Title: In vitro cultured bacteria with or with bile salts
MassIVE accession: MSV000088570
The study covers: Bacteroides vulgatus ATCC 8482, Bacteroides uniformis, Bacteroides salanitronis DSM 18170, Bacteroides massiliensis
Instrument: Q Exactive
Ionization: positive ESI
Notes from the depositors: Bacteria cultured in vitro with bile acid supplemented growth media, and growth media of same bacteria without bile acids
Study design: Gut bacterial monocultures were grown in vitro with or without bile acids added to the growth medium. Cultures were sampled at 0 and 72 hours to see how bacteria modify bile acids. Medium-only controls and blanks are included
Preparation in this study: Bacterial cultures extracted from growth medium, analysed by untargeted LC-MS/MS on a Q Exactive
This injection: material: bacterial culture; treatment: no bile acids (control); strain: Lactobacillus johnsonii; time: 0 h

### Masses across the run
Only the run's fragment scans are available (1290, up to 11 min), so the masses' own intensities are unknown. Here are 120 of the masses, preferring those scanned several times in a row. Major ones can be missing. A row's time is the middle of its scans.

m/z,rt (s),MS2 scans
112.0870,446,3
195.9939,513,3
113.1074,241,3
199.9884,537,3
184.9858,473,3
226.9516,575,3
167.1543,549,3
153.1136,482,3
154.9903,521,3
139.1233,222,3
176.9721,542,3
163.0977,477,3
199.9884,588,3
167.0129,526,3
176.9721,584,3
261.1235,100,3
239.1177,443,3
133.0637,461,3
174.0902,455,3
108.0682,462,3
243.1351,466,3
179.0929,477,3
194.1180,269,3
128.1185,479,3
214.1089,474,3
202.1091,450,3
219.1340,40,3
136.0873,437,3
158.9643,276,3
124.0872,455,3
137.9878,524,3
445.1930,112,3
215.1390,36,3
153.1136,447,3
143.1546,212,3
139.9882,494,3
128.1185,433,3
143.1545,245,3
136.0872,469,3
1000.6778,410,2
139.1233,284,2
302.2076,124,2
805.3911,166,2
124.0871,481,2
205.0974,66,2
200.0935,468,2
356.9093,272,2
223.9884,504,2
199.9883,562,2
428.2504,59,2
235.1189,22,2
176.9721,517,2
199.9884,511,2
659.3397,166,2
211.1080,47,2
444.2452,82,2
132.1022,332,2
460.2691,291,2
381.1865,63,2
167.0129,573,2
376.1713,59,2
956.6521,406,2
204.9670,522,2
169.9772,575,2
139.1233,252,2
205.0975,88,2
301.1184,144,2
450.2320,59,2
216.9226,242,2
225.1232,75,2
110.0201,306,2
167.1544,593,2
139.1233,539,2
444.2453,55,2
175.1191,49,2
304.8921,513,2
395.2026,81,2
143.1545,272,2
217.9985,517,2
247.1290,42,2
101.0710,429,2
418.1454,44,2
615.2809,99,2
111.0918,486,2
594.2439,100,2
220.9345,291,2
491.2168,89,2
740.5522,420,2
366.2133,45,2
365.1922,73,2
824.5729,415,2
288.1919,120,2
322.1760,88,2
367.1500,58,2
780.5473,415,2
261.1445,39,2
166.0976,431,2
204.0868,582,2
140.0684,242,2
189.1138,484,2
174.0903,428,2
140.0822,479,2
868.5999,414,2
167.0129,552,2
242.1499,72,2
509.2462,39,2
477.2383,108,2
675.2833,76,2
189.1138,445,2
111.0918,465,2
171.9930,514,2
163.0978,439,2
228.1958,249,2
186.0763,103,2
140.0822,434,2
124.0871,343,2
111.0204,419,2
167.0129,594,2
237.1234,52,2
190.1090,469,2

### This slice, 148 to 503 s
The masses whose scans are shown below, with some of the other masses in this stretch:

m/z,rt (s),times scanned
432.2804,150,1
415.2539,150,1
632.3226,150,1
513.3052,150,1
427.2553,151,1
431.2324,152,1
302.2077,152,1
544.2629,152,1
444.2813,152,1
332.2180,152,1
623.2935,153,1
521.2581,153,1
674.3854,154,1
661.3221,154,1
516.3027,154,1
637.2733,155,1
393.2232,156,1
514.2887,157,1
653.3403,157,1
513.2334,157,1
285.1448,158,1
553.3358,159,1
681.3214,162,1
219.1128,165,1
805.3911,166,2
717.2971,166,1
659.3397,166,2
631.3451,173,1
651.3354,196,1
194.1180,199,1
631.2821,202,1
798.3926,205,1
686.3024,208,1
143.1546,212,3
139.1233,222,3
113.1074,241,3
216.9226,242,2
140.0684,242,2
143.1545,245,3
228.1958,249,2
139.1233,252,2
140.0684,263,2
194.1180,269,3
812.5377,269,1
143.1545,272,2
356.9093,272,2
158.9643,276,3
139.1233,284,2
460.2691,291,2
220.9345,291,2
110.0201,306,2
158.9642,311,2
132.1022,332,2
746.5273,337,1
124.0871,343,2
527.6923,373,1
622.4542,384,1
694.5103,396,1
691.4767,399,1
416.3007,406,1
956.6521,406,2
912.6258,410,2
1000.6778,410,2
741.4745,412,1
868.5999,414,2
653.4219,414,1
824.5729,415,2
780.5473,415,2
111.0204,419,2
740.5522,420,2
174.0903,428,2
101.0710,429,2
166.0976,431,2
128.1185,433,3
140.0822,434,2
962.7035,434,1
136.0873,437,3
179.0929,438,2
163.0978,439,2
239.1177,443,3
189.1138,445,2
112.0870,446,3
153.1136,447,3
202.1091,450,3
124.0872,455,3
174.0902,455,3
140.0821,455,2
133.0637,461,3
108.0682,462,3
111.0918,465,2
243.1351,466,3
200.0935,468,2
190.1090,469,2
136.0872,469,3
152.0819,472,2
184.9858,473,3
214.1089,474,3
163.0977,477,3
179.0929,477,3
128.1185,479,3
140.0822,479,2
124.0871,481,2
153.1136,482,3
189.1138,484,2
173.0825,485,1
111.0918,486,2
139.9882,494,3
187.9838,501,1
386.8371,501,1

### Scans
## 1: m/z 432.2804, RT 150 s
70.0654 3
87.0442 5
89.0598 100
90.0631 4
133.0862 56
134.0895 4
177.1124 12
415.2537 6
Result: Likely Nonaethylene glycol, OCCOCCOCCOCCOCCOCCOCCOCCOCCO (C18H38O10, [M+NH4]+).
Peak formulas, by exact mass: 87.0442 = C4H7O2+ | 89.0598 = C4H9O2+ (piece *CCOCCO) | 133.0862 = C6H13O3+ (piece *CCOCCOCCO) | 177.1124 = C8H17O4+ (piece *CCOCCOCCOCCO) | 415.2537 = C18H39O10+ (NH3 lost)
Candidates for C18H38O10 [M+NH4]+, with the chance of each: 0.87 Nonaethylene glycol, OCCOCCOCCOCCOCCOCCOCCOCCOCCO | 0.13 other

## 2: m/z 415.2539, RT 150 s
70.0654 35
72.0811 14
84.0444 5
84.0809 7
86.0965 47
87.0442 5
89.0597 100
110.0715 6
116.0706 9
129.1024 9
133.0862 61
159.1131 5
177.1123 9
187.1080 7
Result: Comes out with scan 1, and the two masses fit one molecule, C18H38O10, as [M+NH4]+ there and [M+H]+ here. Going by this scan only: Best ion formula, uncertain: C19H35N4O6+. This scan alone may not settle the call.
Peak formulas, by exact mass: 70.0654 = C4H8N+ | 72.0811 = C4H10N+ | 84.0444 = C4H6NO+ | 84.0809 = C5H10N+ | 86.0965 = C5H12N+ | 87.0442 = C4H7O2+ | 89.0597 = C4H9O2+ | 110.0715 = C5H8N3+ | 116.0706 = C5H10NO2+ | 129.1024 = C6H13N2O+ | 133.0862 = C6H13O3+ | 159.1131 = C7H15N2O2+ | 177.1123 = C8H17O4+ | 187.1080 = C8H15N2O3+

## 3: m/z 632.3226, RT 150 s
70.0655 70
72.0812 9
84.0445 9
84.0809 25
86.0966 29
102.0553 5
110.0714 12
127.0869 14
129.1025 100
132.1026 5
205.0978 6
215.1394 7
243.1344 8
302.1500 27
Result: Composition C30H46N7O6S+; not identified further. Class: Polypeptides.
Peak formulas, by exact mass: 70.0655 = C4H8N+ | 72.0812 = C4H10N+ | 84.0445 = C4H6NO+ | 84.0809 = C5H10N+ | 86.0966 = C5H12N+ | 102.0553 = C4H8NO2+ | 110.0714 = C5H8N3+ | 127.0869 = C6H11N2O+ | 129.1025 = C6H13N2O+ | 132.1026 = C6H14NO2+ | 205.0978 = C11H13N2O2+ | 215.1394 = C10H19N2O3+ | 243.1344 = C11H19N2O4+

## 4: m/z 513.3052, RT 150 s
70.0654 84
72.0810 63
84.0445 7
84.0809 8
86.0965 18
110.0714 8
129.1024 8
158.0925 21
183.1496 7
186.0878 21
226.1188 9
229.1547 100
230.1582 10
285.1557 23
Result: Small ions: 158.0925 C6H12N3O2+, 129.1024 C6H13N2O+, 110.0714 C5H8N3+, 86.0965 C5H12N+, 84.0809 C5H10N+, 84.0445 C4H6NO+, 72.0810 C4H10N+, 70.0654 C4H8N+. Possible markers: 86.0965 (leucine or isoleucine immonium), 70.0654 (proline immonium). No confident formula. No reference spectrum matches.

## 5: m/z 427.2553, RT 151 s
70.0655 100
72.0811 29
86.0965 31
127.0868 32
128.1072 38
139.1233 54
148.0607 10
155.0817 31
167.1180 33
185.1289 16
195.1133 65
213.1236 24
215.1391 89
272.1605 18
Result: C20H35N4O6+; most likely C20H34N4O6 as [M+H]+. No structure assigned. Class: Polypeptides.
Peak formulas, by exact mass: 70.0655 = C4H8N+ | 72.0811 = C4H10N+ | 86.0965 = C5H12N+ | 127.0868 = C6H11N2O+ | 128.1072 = C7H14NO+ | 139.1233 = C8H15N2+ | 148.0607 = C5H10NO4+ | 155.0817 = C7H11N2O2+ | 167.1180 = C9H15N2O+ | 185.1289 = C9H17N2O2+ | 195.1133 = C10H15N2O2+ | 213.1236 = C10H17N2O3+ | 215.1391 = C10H19N2O3+ | 272.1605 = C12H22N3O4+ (C8H13NO2 lost)
Candidates for C20H34N4O6 [M+H]+, with the chance of each: 0.12 CC(=O)NC(CC(C)C)C(=O)NCC(=O)N1CCCC1C(=O)NC(C(=O)O)C(C)C (in silico) | 0.88 other

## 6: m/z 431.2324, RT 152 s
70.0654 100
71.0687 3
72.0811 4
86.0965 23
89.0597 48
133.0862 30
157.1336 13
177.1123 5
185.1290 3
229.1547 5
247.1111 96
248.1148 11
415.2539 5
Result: Tentatively CSCCC(NC(=O)C1CCCN1C(=O)C(CC(C)C)NC(=O)C(C)N)C(=O)O or a related isomer (C19H34N4O5S, [M+H]+). Class: Polypeptides.
Peak formulas, by exact mass: 70.0654 = C4H8N+ | 72.0811 = C4H10N+ | 86.0965 = C5H12N+ | 157.1336 = C8H17N2O+ | 229.1547 = C11H21N2O3+ | 247.1111 = C10H19N2O3S+ (C9H16N2O2 lost)
Candidates for C19H34N4O5S [M+H]+, with the chance of each: 0.14 CSCCC(NC(=O)C1CCCN1C(=O)C(CC(C)C)NC(=O)C(C)N)C(=O)O | 0.12 CCC(C)C(NC(=O)C(C)N)C(=O)N1CCCC1C(=O)NC(CCSC)C(=O)O | 0.74 other

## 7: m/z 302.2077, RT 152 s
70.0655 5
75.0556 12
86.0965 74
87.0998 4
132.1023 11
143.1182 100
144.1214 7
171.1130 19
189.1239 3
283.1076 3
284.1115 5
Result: C14H28N3O4+; most likely C14H27N3O4 as [M+H]+. No structure assigned.
Peak formulas, by exact mass: 70.0655 = C4H8N+ | 75.0556 = C2H7N2O+ | 86.0965 = C5H12N+ | 132.1023 = C6H14NO2+ (C8H14N2O2 lost) | 143.1182 = C7H15N2O+ (C7H13NO3 lost) | 171.1130 = C8H15N2O2+ (C6H13NO2 lost)
Candidates for C14H27N3O4 [M+H]+, with the chance of each: 0.17 Gly-Ile-Ile, CCC(C)C(NC(=O)C(NC(=O)CN)C(C)CC)C(=O)O | 0.05 Gly-Leu-Ile, CCC(C)C(NC(=O)C(CC(C)C)NC(=O)CN)C(=O)O | 0.04 Gly-Ile-Leu, CCC(C)C(NC(=O)CN)C(=O)NC(CC(C)C)C(=O)O | 0.74 other

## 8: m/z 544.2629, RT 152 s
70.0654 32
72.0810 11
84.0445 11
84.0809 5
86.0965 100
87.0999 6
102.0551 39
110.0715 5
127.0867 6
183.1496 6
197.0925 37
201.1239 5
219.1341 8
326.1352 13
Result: Best ion formula, uncertain: C23H38N5O10+.
Peak formulas, by exact mass: 70.0654 = C4H8N+ | 72.0810 = C4H10N+ | 84.0445 = C4H6NO+ | 84.0809 = C5H10N+ | 86.0965 = C5H12N+ | 102.0551 = C4H8NO2+ | 110.0715 = C5H8N3+ | 127.0867 = C6H11N2O+ | 183.1496 = C10H19N2O+ | 197.0925 = C9H13N2O3+ | 201.1239 = C9H17N2O3+ | 219.1341 = C9H19N2O4+ | 326.1352 = C14H20N3O6+

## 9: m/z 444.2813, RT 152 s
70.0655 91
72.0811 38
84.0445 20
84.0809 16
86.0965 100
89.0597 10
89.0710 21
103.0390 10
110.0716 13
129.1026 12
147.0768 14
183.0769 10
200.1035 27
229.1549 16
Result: Best ion formula, uncertain: C20H38N5O6+. This ion alone may not settle the call.
Peak formulas, by exact mass: 70.0655 = C4H8N+ | 72.0811 = C4H10N+ | 84.0445 = C4H6NO+ | 84.0809 = C5H10N+ | 86.0965 = C5H12N+ | 89.0597 = C4H9O2+ | 89.0710 = C3H9N2O+ | 103.0390 = C4H7O3+ | 110.0716 = C5H8N3+ | 129.1026 = C6H13N2O+ | 147.0768 = C5H11N2O3+ | 183.0769 = C8H11N2O3+ | 200.1035 = C8H14N3O3+ | 229.1549 = C11H21N2O3+

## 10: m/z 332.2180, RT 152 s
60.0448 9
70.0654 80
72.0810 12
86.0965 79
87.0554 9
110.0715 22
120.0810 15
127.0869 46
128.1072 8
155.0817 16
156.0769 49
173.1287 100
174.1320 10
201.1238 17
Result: C15H30N3O5+; most likely C15H29N3O5 as [M+H]+. No structure assigned.
Peak formulas, by exact mass: 60.0448 = C2H6NO+ | 70.0654 = C4H8N+ | 72.0810 = C4H10N+ | 86.0965 = C5H12N+ | 87.0554 = C3H7N2O+ | 110.0715 = C5H8N3+ | 120.0810 = C8H10N+ | 127.0869 = C6H11N2O+ | 128.1072 = C7H14NO+ | 155.0817 = C7H11N2O2+ (C8H19NO3 lost) | 156.0769 = C6H10N3O2+ (C9H20O3 lost) | 173.1287 = C8H17N2O2+ (C7H13NO3 lost) | 201.1238 = C9H17N2O3+ (C6H13NO2 lost)
Candidates for C15H29N3O5 [M+H]+, with the chance of each: 0.06 Ser-Ile-Ile, CCC(C)C(NC(=O)C(NC(=O)C(N)CO)C(C)CC)C(=O)O | 0.05 Ser-Leu-Leu, CC(C)CC(NC(=O)C(CC(C)C)NC(=O)C(N)CO)C(=O)O | 0.04 Ser-Leu-Ile, CCC(C)C(NC(=O)C(CC(C)C)NC(=O)C(N)CO)C(=O)O | 0.85 other

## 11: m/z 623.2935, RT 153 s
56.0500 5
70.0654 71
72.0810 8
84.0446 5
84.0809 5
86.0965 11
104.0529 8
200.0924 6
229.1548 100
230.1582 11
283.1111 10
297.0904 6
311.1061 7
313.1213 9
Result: C26H47N4O11S+; most likely C26H46N4O11S as [M+H]+. No structure assigned. Class: Carboxylic acids and derivatives.
Peak formulas, by exact mass: 56.0500 = C3H6N+ | 70.0654 = C4H8N+ | 72.0810 = C4H10N+ | 84.0446 = C4H6NO+ | 84.0809 = C5H10N+ | 86.0965 = C5H12N+ | 104.0529 = C4H10NS+ | 200.0924 = C9H14NO4+ | 229.1548 = C11H21N2O3+

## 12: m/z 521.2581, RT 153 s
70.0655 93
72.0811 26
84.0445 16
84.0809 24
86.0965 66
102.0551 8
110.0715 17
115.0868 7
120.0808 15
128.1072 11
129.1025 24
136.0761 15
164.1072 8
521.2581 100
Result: Small ions: 164.1072 C10H14NO+, 136.0761 C8H10NO+, 129.1025 C6H13N2O+, 128.1072 C7H14NO+, 120.0808 C8H10N+, 115.0868 C5H11N2O+, 110.0715 C5H8N3+, 102.0551 C4H8NO2+, 86.0965 C5H12N+, 84.0809 C5H10N+, 84.0445 C4H6NO+, 72.0811 C4H10N+, 70.0655 C4H8N+. Possible markers: 136.0761 (tyrosine immonium), 120.0808 (phenylalanine immonium), 110.0715 (histidine immonium). Formula candidates: C29H37N4O3S+ 0.21. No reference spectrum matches.

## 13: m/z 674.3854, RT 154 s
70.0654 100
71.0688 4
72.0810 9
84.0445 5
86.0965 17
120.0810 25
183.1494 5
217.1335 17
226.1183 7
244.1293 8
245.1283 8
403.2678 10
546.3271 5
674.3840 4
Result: C31H53N7NaO8+; most likely C31H53N7O8 as [M+Na]+. No structure assigned. This scan alone may not settle the call.
Peak formulas, by exact mass: 70.0654 = C4H8N+ | 72.0810 = C4H10N+ | 84.0445 = C4H6NO+ | 86.0965 = C5H12N+ | 120.0810 = C8H10N+ | 183.1494 = C10H19N2O+ | 217.1335 = C13H17N2O+ | 226.1183 = C10H16N3O3+ | 245.1283 = C14H17N2O2+ | 674.3840 = C31H53N7NaO8+ precursor

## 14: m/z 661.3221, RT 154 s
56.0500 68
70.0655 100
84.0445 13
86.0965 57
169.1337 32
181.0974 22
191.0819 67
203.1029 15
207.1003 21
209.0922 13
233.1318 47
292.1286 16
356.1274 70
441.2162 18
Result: Small ions: 169.1337 C9H17N2O+, 86.0965 C5H12N+, 84.0445 C4H6NO+, 70.0655 C4H8N+, 56.0500 C3H6N+. Possible markers: 86.0965 (leucine or isoleucine immonium), 70.0655 (proline immonium). No confident formula. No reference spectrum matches.

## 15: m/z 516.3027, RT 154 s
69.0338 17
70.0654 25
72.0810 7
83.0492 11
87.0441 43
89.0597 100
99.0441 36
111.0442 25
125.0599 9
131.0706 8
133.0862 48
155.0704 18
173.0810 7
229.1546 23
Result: Best ion formula, uncertain: C22H46NO12+.
Peak formulas, by exact mass: 69.0338 = C4H5O+ | 83.0492 = C5H7O+ | 87.0441 = C4H7O2+ | 89.0597 = C4H9O2+ | 99.0441 = C5H7O2+ | 111.0442 = C6H7O2+ | 125.0599 = C7H9O2+ | 131.0706 = C6H11O3+ | 133.0862 = C6H13O3+ | 155.0704 = C8H11O3+ | 173.0810 = C8H13O4+

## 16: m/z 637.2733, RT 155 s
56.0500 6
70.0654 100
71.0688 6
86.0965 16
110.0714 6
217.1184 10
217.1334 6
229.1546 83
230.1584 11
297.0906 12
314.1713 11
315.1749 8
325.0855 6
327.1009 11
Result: Small ions: 110.0714 C5H8N3+, 86.0965 C5H12N+, 70.0654 C4H8N+, 56.0500 C3H6N+. Possible markers: 86.0965 (leucine or isoleucine immonium), 70.0654 (proline immonium). No confident formula. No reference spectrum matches.

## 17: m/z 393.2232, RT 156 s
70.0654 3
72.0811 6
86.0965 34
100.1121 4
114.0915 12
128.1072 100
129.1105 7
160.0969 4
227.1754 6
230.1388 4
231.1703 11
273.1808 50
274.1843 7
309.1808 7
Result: C17H33N2O8+; most likely C17H32N2O8 as [M+H]+. No structure assigned. Class: Carboxylic acids and derivatives.
Peak formulas, by exact mass: 72.0811 = C4H10N+ | 86.0965 = C5H12N+ | 100.1121 = C6H14N+ | 114.0915 = C6H12NO+ | 128.1072 = C7H14NO+ | 227.1754 = C12H23N2O2+ (C5H10O6 lost) | 231.1703 = C11H23N2O3+ (C6H10O5 lost) | 273.1808 = C13H25N2O4+ (C4H8O4 lost) | 309.1808 = C16H25N2O4+

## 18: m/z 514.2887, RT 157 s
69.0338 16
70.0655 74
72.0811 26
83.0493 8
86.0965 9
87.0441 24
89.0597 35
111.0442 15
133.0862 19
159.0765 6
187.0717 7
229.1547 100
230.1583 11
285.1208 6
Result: Best ion formula, uncertain: C23H40N5O8+. This scan alone may not settle the call.
Peak formulas, by exact mass: 69.0338 = C4H5O+ | 70.0655 = C4H8N+ | 72.0811 = C4H10N+ | 83.0493 = C5H7O+ | 86.0965 = C5H12N+ | 87.0441 = C4H7O2+ | 89.0597 = C4H9O2+ | 111.0442 = C6H7O2+ | 133.0862 = C6H13O3+ | 159.0765 = C6H11N2O3+ | 187.0717 = C7H11N2O4+ | 229.1547 = C11H21N2O3+

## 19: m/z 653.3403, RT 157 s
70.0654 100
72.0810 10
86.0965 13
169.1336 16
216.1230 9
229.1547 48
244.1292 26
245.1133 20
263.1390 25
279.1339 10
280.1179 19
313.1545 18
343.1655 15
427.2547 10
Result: Best ion formula, uncertain: C31H49N4O11+.
Peak formulas, by exact mass: 70.0654 = C4H8N+ | 72.0810 = C4H10N+ | 86.0965 = C5H12N+ | 169.1336 = C9H17N2O+ | 216.1230 = C10H18NO4+ | 229.1547 = C11H21N2O3+ | 244.1292 = C10H18N3O4+ | 245.1133 = C10H17N2O5+ | 263.1390 = C14H19N2O3+ | 279.1339 = C14H19N2O4+ | 280.1179 = C14H18NO5+ | 313.1545 = C18H21N2O3+ | 343.1655 = C19H23N2O4+
Candidates for C31H48N4O11 [M+H]+, with the chance of each: 0.06 CC(C)CC(NC(=O)C1CCCN1C(=O)C(NC(=O)C(Cc1ccc(O)cc1)NCC(=O)C(O)C(O)C(O)CO)C(C)C)C(=O)O (in silico) | 0.06 CCC(C)C(NC(=O)C1CCCN1C(=O)C(NC(=O)C(Cc1ccc(O)cc1)NCC(=O)C(O)C(O)C(O)CO)C(C)C)C(=O)O (in silico) | 0.88 other

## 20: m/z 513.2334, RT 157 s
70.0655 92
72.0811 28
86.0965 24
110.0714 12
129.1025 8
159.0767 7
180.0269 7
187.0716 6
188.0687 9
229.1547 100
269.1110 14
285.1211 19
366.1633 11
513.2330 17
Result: C24H34N4NaO7+; most likely C24H34N4O7 as [M+Na]+. No structure assigned. This ion alone may not settle the call.
Peak formulas, by exact mass: 70.0655 = C4H8N+ | 72.0811 = C4H10N+ | 86.0965 = C5H12N+ | 110.0714 = C5H8N3+ | 129.1025 = C6H13N2O+ | 159.0767 = C6H11N2O3+ | 180.0269 = C6H7NNaO4+ | 187.0716 = C7H11N2O4+ | 188.0687 = C9H11NNaO2+ | 229.1547 = C11H21N2O3+ | 269.1110 = C10H18N2NaO5+ | 285.1211 = C14H18N2NaO3+ | 366.1633 = C15H25N3NaO6+ (C9H9NO lost) | 513.2330 = C24H34N4NaO7+ precursor

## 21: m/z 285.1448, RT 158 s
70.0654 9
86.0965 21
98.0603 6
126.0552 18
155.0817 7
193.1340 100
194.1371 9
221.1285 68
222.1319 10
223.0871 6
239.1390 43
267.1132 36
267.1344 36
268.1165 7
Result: C13H21N2O5+; most likely C13H20N2O5 as [M+H]+. No structure assigned.
Peak formulas, by exact mass: 70.0654 = C4H8N+ | 86.0965 = C5H12N+ (C8H9NO5 lost) | 98.0603 = C5H8NO+ (C8H13NO4 lost) | 126.0552 = C6H8NO2+ (C7H13NO3 lost) | 155.0817 = C7H11N2O2+ (C6H10O3 lost) | 193.1340 = C11H17N2O+ (C2H4O4 lost) | 221.1285 = C12H17N2O2+ (CH2O2 + H2O lost) | 239.1390 = C12H19N2O3+ (CH2O2 lost) | 267.1344 = C13H19N2O4+ (H2O lost)

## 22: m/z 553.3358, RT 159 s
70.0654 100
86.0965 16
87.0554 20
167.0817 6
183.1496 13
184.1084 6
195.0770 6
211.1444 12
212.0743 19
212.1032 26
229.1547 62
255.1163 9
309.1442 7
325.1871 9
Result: C26H45N6O7+; most likely C26H44N6O7 as [M+H]+. No structure assigned.
Peak formulas, by exact mass: 70.0654 = C4H8N+ | 86.0965 = C5H12N+ | 87.0554 = C3H7N2O+ | 167.0817 = C8H11N2O2+ | 183.1496 = C10H19N2O+ | 184.1084 = C8H14N3O2+ | 195.0770 = C9H11N2O3+ | 211.1444 = C11H19N2O2+ | 212.1032 = C9H14N3O3+ | 229.1547 = C11H21N2O3+ | 255.1163 = C20H15+ | 309.1442 = C15H21N2O5+ | 325.1871 = C15H25N4O4+

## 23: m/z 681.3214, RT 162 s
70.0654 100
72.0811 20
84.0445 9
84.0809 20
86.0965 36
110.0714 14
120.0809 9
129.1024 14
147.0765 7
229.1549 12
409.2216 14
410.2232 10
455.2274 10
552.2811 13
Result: Tentatively CC(NC(=O)C(N)C(C)C)C(=O)N1CCCC1C(=O)NC(Cc1ccccc1)C(=O)N1CCCC1C(=O)NC(CCC(=O)O)C(=O)O or a related isomer (C32H46N6O9, [M+Na]+). This ion alone may not settle the call.
Peak formulas, by exact mass: 70.0654 = C4H8N+ | 72.0811 = C4H10N+ | 84.0445 = C4H6NO+ | 84.0809 = C5H10N+ | 86.0965 = C5H12N+ | 110.0714 = C5H8N3+ | 120.0809 = C8H10N+ | 129.1024 = C6H13N2O+ | 147.0765 = C5H11N2O3+ | 229.1549 = C11H21N2O3+ | 410.2232 = C13H33N5NaO8+

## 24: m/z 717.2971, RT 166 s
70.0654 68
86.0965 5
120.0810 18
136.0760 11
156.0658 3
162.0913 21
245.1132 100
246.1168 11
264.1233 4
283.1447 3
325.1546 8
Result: Composition C34H45N4O13+; not identified further.
Peak formulas, by exact mass: 70.0654 = C4H8N+ | 86.0965 = C5H12N+ | 120.0810 = C8H10N+ | 136.0760 = C8H10NO+ | 162.0913 = C10H12NO+ | 245.1132 = C10H17N2O5+ | 325.1546 = C19H21N2O3+

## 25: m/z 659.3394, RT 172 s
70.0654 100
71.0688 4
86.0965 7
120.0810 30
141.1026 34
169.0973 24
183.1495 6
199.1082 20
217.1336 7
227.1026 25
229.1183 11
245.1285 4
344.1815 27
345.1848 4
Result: Comes out with scan 23, and the two masses fit one molecule, C32H46N6O9, as [M+Na]+ there and [M+H]+ here. That would make the ion C32H47N6O9+.
Peak formulas, by exact mass: 70.0654 = C4H8N+ | 86.0965 = C5H12N+ | 120.0810 = C8H10N+ | 141.1026 = C7H13N2O+ | 169.0973 = C8H13N2O2+ | 183.1495 = C10H19N2O+ | 199.1082 = C9H15N2O3+ | 217.1336 = C13H17N2O+ | 227.1026 = C10H15N2O4+ | 229.1183 = C10H17N2O4+ | 245.1285 = C14H17N2O2+ | 344.1815 = C15H26N3O6+

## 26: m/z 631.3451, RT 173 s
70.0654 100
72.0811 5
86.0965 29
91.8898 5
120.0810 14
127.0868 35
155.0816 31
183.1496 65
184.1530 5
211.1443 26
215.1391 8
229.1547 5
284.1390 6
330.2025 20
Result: Composition C31H47N6O8+; not identified further. Class: Polypeptides.
Peak formulas, by exact mass: 70.0654 = C4H8N+ | 72.0811 = C4H10N+ | 86.0965 = C5H12N+ | 120.0810 = C8H10N+ | 127.0868 = C6H11N2O+ | 155.0816 = C7H11N2O2+ | 183.1496 = C10H19N2O+ | 211.1443 = C11H19N2O2+ | 215.1391 = C10H19N2O3+ | 229.1547 = C11H21N2O3+ | 284.1390 = C16H18N3O2+ | 330.2025 = C15H28N3O5+

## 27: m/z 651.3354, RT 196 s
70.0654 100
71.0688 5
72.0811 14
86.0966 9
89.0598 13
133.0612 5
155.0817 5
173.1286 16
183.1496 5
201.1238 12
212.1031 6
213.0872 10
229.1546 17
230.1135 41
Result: Small ions: 173.1286 C8H17N2O2+, 89.0598 C4H9O2+, 86.0966 C5H12N+, 72.0811 C4H10N+, 70.0654 C4H8N+. Possible markers: 70.0654 (proline immonium). No confident formula. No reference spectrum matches.

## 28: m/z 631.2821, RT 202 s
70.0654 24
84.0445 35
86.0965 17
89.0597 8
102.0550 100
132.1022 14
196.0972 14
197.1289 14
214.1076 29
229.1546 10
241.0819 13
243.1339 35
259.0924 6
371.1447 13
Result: C27H43N4O13+; most likely C27H42N4O13 as [M+H]+. No structure assigned. Class: Carboxylic acids and derivatives.
Peak formulas, by exact mass: 70.0654 = C4H8N+ | 84.0445 = C4H6NO+ | 86.0965 = C5H12N+ | 89.0597 = C4H9O2+ | 102.0550 = C4H8NO2+ | 132.1022 = C6H14NO2+ | 196.0972 = C10H14NO3+ | 197.1289 = C10H17N2O2+ | 214.1076 = C10H16NO4+ | 229.1546 = C11H21N2O3+ | 241.0819 = C10H13N2O5+ | 243.1339 = C11H19N2O4+ | 259.0924 = C10H15N2O6+ | 371.1447 = C16H23N2O8+
Candidates for C27H42N4O13 [M+H]+, with the chance of each: 0.10 CC(C)CC(NC(=O)C(CCC(=O)O)NC(=O)C(CCC(=O)O)NC(=O)C(CC(C)C)NC(=O)C(=O)CCC(=O)O)C(=O)O (in silico) | 0.03 CCC(C)C(NC(=O)C(CCC(=O)O)NC(=O)C(CCC(=O)O)NC(=O)C(CC(C)C)NC(=O)C(=O)CCC(=O)O)C(=O)O (in silico) | 0.87 other

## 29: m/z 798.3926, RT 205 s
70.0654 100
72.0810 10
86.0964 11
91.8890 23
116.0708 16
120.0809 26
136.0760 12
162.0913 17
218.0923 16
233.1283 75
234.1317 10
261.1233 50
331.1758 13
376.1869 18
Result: Small ions: 136.0760 C8H10NO+, 120.0809 C8H10N+, 116.0708 C5H10NO2+, 86.0964 C5H12N+, 72.0810 C4H10N+, 70.0654 C4H8N+. Possible markers: 120.0809 (phenylalanine immonium), 70.0654 (proline immonium). No confident formula. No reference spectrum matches.

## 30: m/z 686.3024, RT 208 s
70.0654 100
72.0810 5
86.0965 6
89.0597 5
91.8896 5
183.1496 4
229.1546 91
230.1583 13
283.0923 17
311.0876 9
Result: Small ions: 86.0965 C5H12N+, 72.0810 C4H10N+, 70.0654 C4H8N+. Possible markers: 70.0654 (proline immonium). No confident formula. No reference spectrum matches.

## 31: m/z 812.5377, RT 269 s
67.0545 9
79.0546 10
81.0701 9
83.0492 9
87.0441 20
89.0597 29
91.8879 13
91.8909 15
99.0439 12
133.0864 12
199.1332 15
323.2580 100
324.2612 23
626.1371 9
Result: Small ions: 133.0864 C6H13O3+, 99.0439 C5H7O2+, 89.0597 C4H9O2+, 87.0441 C4H7O2+, 83.0492 C5H7O+, 81.0701 C6H9+, 79.0546 C6H7+, 67.0545 C5H7+. Possible markers: 89.0597 (polyethylene glycol unit). No confident formula. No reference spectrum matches.

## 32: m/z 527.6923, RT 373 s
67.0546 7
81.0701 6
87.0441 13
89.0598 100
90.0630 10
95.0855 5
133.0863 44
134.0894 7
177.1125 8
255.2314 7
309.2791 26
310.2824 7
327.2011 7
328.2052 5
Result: Small ions: 133.0863 C6H13O3+, 95.0855 C7H11+, 89.0598 C4H9O2+, 87.0441 C4H7O2+, 81.0701 C6H9+, 67.0546 C5H7+. Possible markers: 133.0863 (polyethylene glycol unit), 89.0598 (polyethylene glycol unit). No confident formula. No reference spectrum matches.

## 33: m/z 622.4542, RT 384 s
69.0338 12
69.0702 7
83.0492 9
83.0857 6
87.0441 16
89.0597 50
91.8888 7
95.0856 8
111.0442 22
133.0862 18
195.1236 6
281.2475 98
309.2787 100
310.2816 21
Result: Small ions: 133.0862 C6H13O3+, 111.0442 C6H7O2+, 95.0856 C7H11+, 89.0597 C4H9O2+, 87.0441 C4H7O2+, 83.0857 C6H11+, 83.0492 C5H7O+, 69.0702 C5H9+, 69.0338 C4H5O+. Possible markers: 133.0862 (polyethylene glycol unit), 89.0597 (polyethylene glycol unit). Formula candidates: C32H64NO10+ 0.21. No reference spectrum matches.

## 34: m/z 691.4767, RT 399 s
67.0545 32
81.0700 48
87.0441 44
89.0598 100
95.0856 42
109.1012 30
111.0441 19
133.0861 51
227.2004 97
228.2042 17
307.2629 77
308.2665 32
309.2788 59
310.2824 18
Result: Small ions: 133.0861 C6H13O3+, 111.0441 C6H7O2+, 109.1012 C8H13+, 95.0856 C7H11+, 89.0598 C4H9O2+, 87.0441 C4H7O2+, 81.0700 C6H9+, 67.0545 C5H7+. Possible markers: 133.0861 (polyethylene glycol unit), 89.0598 (polyethylene glycol unit). Formula candidates: C40H67O9+ 0.35. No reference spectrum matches.

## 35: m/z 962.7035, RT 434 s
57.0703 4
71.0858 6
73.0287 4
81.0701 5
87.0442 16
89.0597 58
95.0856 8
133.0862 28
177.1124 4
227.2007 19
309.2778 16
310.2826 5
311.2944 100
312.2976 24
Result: C48H100NO17+; most likely C48H96O17 as [M+NH4]+. No structure assigned.
Peak formulas, by exact mass: 71.0858 = C5H11+ | 73.0287 = C3H5O2+ | 81.0701 = C6H9+ | 87.0442 = C4H7O2+ | 89.0597 = C4H9O2+ | 95.0856 = C7H11+ | 133.0862 = C6H13O3+ | 177.1124 = C8H17O4+ | 227.2007 = C14H27O2+ | 311.2944 = C20H39O2+
Candidates for C48H96O17 [M+NH4]+, with the chance of each: 0.20 CCCCCCCCCCCCCCCCCC(=O)OCCOCCOCCOCCOCCOCCOCCOCCOCCOCCOCCOCCOCCOCCOCCO (in silico) | 0.80 other

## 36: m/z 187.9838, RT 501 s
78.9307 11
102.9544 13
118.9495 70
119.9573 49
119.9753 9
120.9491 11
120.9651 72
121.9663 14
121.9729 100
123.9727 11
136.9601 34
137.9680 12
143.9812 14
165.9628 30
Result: Likely inorganic or metal-containing ion.

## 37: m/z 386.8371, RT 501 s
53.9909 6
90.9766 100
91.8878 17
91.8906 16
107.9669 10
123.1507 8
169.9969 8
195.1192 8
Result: Likely inorganic or metal-containing ion.

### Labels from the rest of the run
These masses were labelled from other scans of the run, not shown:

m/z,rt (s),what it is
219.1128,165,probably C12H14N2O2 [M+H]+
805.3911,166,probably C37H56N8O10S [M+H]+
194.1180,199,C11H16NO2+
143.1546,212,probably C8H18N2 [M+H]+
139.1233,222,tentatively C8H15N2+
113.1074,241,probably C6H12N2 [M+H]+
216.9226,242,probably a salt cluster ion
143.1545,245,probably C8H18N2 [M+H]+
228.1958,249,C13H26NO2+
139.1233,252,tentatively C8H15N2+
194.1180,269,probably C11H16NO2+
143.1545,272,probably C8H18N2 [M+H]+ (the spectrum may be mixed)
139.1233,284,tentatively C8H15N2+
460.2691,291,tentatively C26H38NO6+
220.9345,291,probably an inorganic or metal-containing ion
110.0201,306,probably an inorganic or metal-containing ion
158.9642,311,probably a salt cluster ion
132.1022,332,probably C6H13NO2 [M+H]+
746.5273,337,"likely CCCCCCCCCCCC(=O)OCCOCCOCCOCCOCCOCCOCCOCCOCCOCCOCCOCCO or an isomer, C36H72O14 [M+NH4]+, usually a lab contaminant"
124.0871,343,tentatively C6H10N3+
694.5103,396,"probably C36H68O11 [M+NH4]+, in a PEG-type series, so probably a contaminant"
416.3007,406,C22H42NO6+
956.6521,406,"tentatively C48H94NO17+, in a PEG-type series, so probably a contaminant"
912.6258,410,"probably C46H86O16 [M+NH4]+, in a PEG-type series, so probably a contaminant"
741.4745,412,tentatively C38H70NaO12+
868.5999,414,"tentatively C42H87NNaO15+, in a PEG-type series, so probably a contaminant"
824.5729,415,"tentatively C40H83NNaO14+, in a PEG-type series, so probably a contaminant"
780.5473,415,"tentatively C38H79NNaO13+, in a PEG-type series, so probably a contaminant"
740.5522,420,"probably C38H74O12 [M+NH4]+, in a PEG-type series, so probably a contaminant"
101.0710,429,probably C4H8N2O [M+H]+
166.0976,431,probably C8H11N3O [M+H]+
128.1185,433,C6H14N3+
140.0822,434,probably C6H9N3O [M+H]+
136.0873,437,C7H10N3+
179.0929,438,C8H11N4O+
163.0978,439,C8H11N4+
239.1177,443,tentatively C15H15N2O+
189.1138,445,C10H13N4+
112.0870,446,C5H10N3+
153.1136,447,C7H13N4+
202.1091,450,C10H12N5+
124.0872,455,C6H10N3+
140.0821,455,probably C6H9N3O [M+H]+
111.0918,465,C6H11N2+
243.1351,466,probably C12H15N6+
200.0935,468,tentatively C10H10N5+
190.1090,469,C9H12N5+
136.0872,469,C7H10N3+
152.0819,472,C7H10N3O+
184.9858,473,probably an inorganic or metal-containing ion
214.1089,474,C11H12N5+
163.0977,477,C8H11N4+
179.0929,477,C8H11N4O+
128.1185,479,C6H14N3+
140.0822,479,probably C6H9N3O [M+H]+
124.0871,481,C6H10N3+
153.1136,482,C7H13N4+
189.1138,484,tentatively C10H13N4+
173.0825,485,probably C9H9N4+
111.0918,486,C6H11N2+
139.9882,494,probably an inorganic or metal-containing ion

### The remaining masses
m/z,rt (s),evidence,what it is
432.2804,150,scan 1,"likely Nonaethylene glycol, C18H38O10 [M+NH4]+, usually a lab contaminant"
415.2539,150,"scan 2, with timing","tentatively C19H35N4O6+, though it may just be [M+H]+ of the molecule that gives 432.2804 (likely Nonaethylene glycol), usually a lab contaminant"
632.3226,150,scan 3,C30H46N7O6S+
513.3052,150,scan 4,unknown
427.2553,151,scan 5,probably C20H34N4O6 [M+H]+
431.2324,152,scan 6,"tentatively CSCCC(NC(=O)C1CCCN1C(=O)C(CC(C)C)NC(=O)C(C)N)C(=O)O or an isomer, C19H34N4O5S [M+H]+"
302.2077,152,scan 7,probably C14H27N3O4 [M+H]+
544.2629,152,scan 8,tentatively C23H38N5O10+
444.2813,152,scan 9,tentatively C20H38N5O6+
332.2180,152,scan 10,probably C15H29N3O5 [M+H]+
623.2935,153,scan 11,probably C26H46N4O11S [M+H]+
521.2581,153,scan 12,unknown
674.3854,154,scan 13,probably C31H53N7O8 [M+Na]+
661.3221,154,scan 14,unknown
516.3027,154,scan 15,"tentatively C22H46NO12+, in a PEG-type series, so probably a contaminant"
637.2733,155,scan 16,unknown
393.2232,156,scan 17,probably C17H32N2O8 [M+H]+
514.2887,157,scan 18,tentatively C23H40N5O8+
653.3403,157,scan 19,tentatively C31H49N4O11+
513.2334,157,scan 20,probably C24H34N4O7 [M+Na]+
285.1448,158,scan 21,probably C13H20N2O5 [M+H]+
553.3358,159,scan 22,probably C26H44N6O7 [M+H]+
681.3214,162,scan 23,"tentatively CC(NC(=O)C(N)C(C)C)C(=O)N1CCCC1C(=O)NC(Cc1ccccc1)C(=O)N1CCCC1C(=O)NC(CCC(=O)O)C(=O)O or an isomer, C32H46N6O9 [M+Na]+"
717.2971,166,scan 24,C34H45N4O13+
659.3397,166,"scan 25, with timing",probably [M+H]+ of the molecule that gives 681.3214 (C32H46N6O9)
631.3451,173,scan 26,C31H47N6O8+
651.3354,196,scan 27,unknown
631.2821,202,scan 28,probably C27H42N4O13 [M+H]+
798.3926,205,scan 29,unknown
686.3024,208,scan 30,unknown
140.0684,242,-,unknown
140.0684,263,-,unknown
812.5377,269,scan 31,unknown
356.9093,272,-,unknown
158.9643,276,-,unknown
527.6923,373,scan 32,unknown
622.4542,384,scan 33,unknown
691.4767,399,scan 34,unknown
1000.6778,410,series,"probably an ethoxylated polymer, in a series with steps of C2H4O"
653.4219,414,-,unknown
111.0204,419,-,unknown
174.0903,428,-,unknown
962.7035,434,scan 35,probably C48H96O17 [M+NH4]+
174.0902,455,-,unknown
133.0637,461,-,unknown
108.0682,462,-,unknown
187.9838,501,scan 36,probably an inorganic or metal-containing ion
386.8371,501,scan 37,probably an inorganic or metal-containing ion

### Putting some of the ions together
- At 162 s, 2 masses probably come from one molecule, tentatively CC(NC(=O)C(N)C(C)C)C(=O)N1CCCC1C(=O)NC(Cc1ccccc1)C(=O)N1CCCC1C(=O)NC(CCC(=O)O)C(=O)O or an isomer (C32H46N6O9): 681.3214 [M+Na]+ and 659.3397 [M+H]+.